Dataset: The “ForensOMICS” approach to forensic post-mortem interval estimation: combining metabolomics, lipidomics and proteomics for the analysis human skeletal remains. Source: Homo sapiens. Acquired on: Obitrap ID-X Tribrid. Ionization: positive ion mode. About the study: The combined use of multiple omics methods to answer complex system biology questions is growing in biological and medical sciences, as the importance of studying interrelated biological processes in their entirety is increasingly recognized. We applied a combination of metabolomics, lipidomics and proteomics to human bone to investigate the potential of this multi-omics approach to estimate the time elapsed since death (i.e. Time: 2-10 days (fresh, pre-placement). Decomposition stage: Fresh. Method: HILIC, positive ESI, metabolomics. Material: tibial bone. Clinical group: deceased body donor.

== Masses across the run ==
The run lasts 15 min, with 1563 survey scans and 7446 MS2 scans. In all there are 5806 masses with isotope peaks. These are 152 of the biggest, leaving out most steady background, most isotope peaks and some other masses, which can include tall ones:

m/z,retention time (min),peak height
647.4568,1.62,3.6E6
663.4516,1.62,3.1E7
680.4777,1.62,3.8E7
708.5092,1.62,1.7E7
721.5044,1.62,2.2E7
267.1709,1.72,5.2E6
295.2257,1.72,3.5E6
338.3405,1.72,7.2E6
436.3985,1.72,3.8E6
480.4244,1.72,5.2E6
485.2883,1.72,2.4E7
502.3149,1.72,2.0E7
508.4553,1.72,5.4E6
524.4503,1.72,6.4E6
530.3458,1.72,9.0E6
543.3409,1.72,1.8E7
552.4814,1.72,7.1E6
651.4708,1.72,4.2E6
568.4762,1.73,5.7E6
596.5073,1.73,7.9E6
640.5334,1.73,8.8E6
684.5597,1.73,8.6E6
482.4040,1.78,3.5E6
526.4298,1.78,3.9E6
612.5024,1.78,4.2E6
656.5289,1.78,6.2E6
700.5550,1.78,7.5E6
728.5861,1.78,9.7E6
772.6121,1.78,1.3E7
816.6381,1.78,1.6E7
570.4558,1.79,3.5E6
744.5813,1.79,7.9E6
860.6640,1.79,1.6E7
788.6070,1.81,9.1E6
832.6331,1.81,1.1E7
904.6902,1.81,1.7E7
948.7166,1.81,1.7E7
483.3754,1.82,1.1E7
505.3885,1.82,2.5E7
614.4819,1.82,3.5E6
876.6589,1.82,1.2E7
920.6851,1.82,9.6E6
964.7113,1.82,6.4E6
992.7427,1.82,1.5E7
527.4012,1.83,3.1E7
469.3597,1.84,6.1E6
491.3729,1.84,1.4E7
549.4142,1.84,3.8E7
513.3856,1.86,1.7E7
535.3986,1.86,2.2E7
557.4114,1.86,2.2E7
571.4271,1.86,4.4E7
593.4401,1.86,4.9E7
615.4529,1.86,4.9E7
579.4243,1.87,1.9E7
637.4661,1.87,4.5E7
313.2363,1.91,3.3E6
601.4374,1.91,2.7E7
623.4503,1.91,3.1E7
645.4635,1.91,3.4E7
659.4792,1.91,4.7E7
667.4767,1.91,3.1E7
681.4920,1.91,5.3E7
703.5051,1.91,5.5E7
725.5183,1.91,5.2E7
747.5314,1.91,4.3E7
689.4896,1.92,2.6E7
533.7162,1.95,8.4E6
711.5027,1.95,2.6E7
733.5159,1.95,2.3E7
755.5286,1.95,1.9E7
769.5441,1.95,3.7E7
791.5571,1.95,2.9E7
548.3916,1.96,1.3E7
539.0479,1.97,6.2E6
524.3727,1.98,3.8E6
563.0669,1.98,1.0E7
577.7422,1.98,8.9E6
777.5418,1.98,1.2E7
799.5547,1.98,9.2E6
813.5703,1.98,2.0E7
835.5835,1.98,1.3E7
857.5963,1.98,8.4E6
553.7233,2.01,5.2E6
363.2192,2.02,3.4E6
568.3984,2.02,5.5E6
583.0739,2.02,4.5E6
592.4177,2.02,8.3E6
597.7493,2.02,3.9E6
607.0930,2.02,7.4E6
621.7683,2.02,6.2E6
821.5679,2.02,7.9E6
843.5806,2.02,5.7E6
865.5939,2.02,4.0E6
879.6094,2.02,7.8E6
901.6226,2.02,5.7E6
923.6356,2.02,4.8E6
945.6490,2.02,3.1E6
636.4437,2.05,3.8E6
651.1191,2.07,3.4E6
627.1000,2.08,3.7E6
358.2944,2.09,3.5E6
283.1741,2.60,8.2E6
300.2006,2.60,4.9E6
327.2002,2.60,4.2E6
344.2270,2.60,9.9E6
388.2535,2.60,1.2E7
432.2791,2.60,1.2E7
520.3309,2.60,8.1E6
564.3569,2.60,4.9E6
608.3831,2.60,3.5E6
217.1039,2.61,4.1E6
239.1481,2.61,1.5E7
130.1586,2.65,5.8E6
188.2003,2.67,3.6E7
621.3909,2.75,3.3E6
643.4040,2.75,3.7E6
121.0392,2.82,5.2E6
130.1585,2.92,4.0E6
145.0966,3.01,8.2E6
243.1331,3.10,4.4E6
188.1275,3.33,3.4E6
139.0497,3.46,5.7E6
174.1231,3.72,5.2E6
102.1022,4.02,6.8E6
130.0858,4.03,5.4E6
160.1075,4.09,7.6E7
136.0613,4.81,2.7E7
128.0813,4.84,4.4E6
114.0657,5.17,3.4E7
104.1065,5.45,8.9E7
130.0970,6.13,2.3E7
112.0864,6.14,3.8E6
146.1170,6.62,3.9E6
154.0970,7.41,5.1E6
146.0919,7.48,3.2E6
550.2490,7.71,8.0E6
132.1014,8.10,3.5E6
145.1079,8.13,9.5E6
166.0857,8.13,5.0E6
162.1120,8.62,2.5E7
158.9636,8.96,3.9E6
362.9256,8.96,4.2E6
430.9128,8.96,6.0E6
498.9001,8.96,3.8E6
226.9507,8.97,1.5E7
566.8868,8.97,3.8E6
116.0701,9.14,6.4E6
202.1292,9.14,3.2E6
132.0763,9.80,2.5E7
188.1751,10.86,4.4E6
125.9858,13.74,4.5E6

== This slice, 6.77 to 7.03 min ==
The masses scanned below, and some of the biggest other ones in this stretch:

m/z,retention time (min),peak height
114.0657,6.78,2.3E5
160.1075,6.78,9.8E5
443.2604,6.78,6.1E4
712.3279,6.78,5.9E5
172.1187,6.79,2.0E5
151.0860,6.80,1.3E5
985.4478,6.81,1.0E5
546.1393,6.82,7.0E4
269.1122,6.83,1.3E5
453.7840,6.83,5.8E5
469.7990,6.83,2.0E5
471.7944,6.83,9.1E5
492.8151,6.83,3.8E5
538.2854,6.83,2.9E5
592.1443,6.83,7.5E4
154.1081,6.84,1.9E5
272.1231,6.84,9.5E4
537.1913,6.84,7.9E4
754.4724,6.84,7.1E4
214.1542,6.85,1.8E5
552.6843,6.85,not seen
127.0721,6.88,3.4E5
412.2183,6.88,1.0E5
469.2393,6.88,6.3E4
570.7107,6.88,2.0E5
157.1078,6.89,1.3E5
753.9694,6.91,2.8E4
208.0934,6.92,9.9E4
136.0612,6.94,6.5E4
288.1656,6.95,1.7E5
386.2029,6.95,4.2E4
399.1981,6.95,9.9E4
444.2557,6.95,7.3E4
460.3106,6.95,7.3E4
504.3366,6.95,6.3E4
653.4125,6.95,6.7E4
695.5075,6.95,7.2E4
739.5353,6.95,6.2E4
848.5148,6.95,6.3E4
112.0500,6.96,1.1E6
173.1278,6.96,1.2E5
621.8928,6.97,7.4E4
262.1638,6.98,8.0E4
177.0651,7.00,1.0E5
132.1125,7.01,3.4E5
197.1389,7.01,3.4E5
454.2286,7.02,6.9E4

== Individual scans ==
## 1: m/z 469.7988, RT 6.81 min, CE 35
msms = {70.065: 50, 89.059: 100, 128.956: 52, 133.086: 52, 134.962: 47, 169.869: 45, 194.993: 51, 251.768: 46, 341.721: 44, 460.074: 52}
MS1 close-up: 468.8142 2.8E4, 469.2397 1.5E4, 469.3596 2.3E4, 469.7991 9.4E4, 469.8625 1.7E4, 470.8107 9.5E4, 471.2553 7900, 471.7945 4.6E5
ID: Reads as inorganic or metal-containing ion. A better scan would help confirm this. Estimated probability 0.78.

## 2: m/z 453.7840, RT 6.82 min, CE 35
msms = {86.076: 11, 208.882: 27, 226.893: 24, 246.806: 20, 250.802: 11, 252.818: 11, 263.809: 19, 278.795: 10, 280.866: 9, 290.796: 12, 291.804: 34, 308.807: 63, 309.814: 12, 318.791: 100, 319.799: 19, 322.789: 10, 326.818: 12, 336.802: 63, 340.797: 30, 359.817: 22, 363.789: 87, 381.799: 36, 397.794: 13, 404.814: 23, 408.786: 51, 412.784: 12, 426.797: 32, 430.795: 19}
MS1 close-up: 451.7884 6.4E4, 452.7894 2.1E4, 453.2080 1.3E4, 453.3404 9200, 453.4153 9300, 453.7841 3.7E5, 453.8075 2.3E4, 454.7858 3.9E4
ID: Reads as inorganic or metal-containing ion. Estimated probability 0.80.

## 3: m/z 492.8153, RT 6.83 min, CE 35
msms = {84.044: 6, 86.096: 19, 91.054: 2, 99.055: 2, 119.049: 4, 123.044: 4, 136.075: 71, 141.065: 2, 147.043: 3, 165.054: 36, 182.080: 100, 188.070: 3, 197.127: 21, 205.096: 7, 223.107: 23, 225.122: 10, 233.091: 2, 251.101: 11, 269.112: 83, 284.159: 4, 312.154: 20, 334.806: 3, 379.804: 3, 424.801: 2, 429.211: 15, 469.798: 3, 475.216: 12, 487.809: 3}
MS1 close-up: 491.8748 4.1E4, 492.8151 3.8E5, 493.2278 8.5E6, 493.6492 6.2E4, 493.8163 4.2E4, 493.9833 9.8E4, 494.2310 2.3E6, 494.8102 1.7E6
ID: Reads as inorganic or metal-containing ion. A better scan would help confirm this. Estimated probability 0.78. The spectrum may be mixed.

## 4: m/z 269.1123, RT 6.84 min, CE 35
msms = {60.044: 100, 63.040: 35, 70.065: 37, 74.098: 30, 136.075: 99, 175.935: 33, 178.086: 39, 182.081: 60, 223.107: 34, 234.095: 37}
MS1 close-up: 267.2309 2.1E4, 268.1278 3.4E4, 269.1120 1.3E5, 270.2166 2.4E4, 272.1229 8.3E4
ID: [M+H]+ of C12H16N2O5; a weak lead is Ser-Tyr, NC(CO)C(=O)NC(Cc1ccc(O)cc1)C(=O)O or something close to it. Estimated probability 0.57.
Peaks:
60.044 C2H6NO+
70.065 C4H8N+
136.075 C8H10NO+
178.086 C10H12NO2+
182.081 C9H12NO3+
223.107 C11H15N2O3+

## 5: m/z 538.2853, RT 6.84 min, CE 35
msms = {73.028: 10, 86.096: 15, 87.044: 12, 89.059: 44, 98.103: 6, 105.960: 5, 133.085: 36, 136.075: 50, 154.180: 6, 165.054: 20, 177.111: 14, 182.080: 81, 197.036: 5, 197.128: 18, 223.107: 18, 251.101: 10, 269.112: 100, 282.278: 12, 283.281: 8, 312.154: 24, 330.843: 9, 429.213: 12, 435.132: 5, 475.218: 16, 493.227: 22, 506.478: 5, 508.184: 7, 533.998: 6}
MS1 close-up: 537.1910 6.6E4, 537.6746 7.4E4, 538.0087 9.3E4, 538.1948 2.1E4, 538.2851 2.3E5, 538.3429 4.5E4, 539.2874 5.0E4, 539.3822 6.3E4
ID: C25H40N5O8+; most likely C25H36N4O8 as [M+NH4]+. No structure assigned. Estimated probability 0.83. The spectrum may be mixed.
Peaks:
73.028 C3H5O2+
86.096 C5H12N+
87.044 C4H7O2+
89.059 C4H9O2+
133.085 C6H13O3+
136.075 C8H10NO+
165.054 C9H9O3+
177.111 C8H17O4+
182.080 C9H12NO3+
197.128 C10H17N2O2+
223.107 C11H15N2O3+
251.101 C12H15N2O4+
269.112 C12H17N2O5+
282.278 C18H36NO+
312.154 C14H22N3O5+
493.227 C23H33N4O8+

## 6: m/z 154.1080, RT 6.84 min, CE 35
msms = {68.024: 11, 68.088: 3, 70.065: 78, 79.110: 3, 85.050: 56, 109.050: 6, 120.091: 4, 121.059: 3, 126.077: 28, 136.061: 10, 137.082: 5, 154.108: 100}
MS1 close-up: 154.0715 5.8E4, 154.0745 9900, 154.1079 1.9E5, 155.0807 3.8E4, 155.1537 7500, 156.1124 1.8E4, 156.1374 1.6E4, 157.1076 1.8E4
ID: C6H12N5+; most likely C6H11N5 as [M+H]+. No structure assigned. Estimated probability 0.96.
Peaks:
70.065 C4H8N+
109.050 C4H5N4+
137.082 C6H9N4+
154.108 C6H12N5+ (precursor)
Candidates for C6H11N5 [M+H]+, with the chance of each:
6-propyl-1,3,5-triazine-2,4-diamine, CCCc1nc(N)nc(N)n1 6%
6-propan-2-yl-1,3,5-triazine-2,4-diamine, CC(C)c1nc(N)nc(N)n1 5%
other 89%

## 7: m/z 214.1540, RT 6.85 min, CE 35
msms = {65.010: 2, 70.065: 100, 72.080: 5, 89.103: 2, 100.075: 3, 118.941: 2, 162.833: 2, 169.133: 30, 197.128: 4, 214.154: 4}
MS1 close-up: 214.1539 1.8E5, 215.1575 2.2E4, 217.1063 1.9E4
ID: C10H20N3O2+; most likely C10H19N3O2 as [M+H]+. No structure assigned. Estimated probability 0.98. Likely class: Carboxylic acids and derivatives.
Peaks:
70.065 C4H8N+
72.080 C4H10N+
169.133 C9H17N2O+
197.128 C10H17N2O2+
214.154 C10H20N3O2+ (precursor)

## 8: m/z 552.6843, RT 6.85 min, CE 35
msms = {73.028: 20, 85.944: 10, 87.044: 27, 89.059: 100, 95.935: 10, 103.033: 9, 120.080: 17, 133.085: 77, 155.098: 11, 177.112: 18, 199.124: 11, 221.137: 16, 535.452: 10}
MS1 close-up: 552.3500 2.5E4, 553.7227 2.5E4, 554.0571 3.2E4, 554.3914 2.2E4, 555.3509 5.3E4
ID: Not annotated.

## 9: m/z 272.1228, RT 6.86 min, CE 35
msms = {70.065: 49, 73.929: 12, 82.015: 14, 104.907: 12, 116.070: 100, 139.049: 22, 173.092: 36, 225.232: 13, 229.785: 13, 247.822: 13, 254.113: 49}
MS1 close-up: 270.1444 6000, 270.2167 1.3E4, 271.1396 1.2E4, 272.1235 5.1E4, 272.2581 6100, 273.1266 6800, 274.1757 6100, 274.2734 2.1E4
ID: C11H18N3O5+; most likely C11H17N3O5 as [M+H]+. No structure assigned. Estimated probability 0.96.
Peaks:
70.065 C4H8N+
116.070 C5H10NO2+
139.049 C6H7N2O2+
173.092 C7H13N2O3+
254.113 C11H16N3O4+

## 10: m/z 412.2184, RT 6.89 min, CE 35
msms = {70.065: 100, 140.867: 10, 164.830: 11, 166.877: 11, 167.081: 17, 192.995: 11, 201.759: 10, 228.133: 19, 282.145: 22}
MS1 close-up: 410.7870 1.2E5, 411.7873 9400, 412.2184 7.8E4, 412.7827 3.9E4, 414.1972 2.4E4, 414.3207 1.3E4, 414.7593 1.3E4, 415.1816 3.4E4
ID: Unassigned.

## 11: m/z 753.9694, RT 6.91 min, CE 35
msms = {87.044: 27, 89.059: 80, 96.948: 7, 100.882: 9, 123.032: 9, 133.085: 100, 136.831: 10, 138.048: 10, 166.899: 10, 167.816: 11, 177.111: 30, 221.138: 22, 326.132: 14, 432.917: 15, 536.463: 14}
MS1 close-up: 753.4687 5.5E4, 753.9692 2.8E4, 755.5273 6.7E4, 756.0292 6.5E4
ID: Not annotated. The spectrum may be mixed.

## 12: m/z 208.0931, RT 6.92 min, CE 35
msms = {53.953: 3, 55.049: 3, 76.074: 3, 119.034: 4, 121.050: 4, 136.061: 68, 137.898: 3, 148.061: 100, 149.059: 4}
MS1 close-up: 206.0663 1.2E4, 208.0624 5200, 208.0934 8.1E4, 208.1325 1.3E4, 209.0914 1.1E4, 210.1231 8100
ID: Unknown.

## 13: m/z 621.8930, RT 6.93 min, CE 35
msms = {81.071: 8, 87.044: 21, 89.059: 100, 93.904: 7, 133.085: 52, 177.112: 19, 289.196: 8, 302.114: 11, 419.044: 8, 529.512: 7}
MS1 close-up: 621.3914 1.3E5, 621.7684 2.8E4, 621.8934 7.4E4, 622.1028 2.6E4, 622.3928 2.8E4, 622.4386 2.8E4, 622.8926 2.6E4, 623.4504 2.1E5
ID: Unknown. The spectrum may be mixed.

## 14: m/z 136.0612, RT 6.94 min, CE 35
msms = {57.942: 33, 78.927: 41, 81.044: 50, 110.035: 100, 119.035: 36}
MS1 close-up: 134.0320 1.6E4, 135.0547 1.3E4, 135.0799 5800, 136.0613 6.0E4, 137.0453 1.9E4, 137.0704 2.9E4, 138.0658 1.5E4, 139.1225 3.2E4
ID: The ion is C5H6N5+. Much of the strong signal is not assigned to this ion.

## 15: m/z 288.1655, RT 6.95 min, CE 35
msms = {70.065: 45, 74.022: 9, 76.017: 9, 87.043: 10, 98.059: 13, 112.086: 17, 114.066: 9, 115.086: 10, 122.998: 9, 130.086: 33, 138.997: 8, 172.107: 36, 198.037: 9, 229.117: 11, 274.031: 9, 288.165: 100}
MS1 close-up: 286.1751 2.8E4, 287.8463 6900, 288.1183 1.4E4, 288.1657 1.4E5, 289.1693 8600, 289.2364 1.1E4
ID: C11H22N5O4+; most likely C11H21N5O4 as [M+H]+. No structure assigned. Estimated probability 0.92.
Peaks:
70.065 C4H8N+
87.043 C4H7O2+
98.059 C5H8NO+
112.086 C5H10N3+
114.066 C4H8N3O+
115.086 C5H11N2O+
130.086 C6H12NO2+
172.107 C7H14N3O2+
229.117 C10H17N2O4+
288.165 C11H22N5O4+ (precursor)

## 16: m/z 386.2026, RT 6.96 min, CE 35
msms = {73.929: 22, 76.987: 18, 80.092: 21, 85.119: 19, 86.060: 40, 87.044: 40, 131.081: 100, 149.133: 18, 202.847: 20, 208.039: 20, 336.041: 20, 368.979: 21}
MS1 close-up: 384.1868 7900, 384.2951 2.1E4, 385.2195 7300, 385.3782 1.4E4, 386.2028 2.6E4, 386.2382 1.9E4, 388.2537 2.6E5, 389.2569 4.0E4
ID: No annotation.

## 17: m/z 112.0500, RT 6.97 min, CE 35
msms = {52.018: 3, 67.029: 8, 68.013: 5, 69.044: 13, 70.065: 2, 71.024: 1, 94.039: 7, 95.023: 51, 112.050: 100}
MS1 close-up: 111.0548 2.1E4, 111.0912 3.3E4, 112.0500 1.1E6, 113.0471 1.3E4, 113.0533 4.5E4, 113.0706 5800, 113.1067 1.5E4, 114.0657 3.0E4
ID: [M+H]+, C4H5N3O, c1cc(N)[nH]c(=O)n1, Cytosine [level 2]. Class: Organoheterocyclic compounds / Diazines.
Peaks:
52.018 C3H2N+
67.029 C3H3N2+
68.013 C3H2NO+
69.044 C3H5N2+
71.024 C2H3N2O+
94.039 C4H4N3+
95.023 C4H3N2O+
112.050 C4H6N3O+ (precursor)

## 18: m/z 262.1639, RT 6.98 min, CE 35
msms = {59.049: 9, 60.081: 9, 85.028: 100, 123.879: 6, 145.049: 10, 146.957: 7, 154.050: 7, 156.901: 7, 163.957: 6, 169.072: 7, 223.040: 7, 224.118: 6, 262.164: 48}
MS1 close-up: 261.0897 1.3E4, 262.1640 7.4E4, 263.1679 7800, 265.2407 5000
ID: [M+H]+ of CAR 5:0;O, C12H23NO5 (rule-based lipid annotation). The places of the oxygens and of any double bond are not determined.
Peaks:
59.049 C3H7O+
60.081 C3H10N+
85.028 C4H5O2+
145.049 C6H9O4+
262.164 C12H24NO5+ (precursor)

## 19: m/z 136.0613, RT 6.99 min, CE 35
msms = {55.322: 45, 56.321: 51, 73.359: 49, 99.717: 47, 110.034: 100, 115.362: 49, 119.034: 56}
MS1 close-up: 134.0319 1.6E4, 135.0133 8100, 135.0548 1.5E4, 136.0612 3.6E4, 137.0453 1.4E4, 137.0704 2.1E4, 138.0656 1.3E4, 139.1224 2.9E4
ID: The ion is C5H6N5+. A better scan would help confirm this. Much of the strong signal is not assigned to this ion.

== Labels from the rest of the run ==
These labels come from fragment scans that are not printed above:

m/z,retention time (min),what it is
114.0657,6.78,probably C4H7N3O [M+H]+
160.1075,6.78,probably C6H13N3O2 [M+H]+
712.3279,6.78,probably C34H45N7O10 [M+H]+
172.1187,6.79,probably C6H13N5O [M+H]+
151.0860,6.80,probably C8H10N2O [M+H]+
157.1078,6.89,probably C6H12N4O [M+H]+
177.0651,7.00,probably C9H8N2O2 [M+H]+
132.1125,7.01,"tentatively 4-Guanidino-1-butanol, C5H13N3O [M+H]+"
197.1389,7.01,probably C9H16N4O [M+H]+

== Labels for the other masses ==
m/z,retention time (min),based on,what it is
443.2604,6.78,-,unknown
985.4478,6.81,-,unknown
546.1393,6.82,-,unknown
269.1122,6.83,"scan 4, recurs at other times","tentatively Ser-Tyr or an isomer, C12H16N2O5 [M+H]+ (perhaps background, or a peak's tail)"
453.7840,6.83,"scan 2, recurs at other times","probably an inorganic or metal-containing ion (perhaps background, or a peak's tail)"
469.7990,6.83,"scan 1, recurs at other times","probably an inorganic or metal-containing ion (perhaps background, or a peak's tail)"
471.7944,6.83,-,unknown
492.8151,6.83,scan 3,probably an inorganic or metal-containing ion
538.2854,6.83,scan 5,probably C25H36N4O8 [M+NH4]+ (the spectrum may be mixed)
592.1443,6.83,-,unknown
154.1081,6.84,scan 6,probably C6H11N5 [M+H]+
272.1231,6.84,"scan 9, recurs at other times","probably C11H17N3O5 [M+H]+ (perhaps background, or a peak's tail)"
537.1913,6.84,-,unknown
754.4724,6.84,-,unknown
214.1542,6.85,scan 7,probably C10H19N3O2 [M+H]+
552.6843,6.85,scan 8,unknown
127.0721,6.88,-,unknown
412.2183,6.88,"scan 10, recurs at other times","unknown (perhaps background, or a peak's tail)"
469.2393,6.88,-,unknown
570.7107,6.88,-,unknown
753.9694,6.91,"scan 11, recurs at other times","unknown (perhaps background, or a peak's tail)"
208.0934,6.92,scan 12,unknown
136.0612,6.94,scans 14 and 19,probably C5H6N5+ (the spectrum may be mixed)
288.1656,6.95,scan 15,probably C11H21N5O4 [M+H]+
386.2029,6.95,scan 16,unknown
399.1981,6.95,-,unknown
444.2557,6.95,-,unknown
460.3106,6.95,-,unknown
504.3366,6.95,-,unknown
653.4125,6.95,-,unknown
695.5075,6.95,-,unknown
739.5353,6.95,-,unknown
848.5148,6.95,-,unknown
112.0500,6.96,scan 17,"putatively Cytosine, C4H5N3O [M+H]+"
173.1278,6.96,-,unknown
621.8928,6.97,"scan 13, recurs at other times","unknown (perhaps background, or a peak's tail)"
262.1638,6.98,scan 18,"CAR 5:0;O, C12H23NO5 [M+H]+"
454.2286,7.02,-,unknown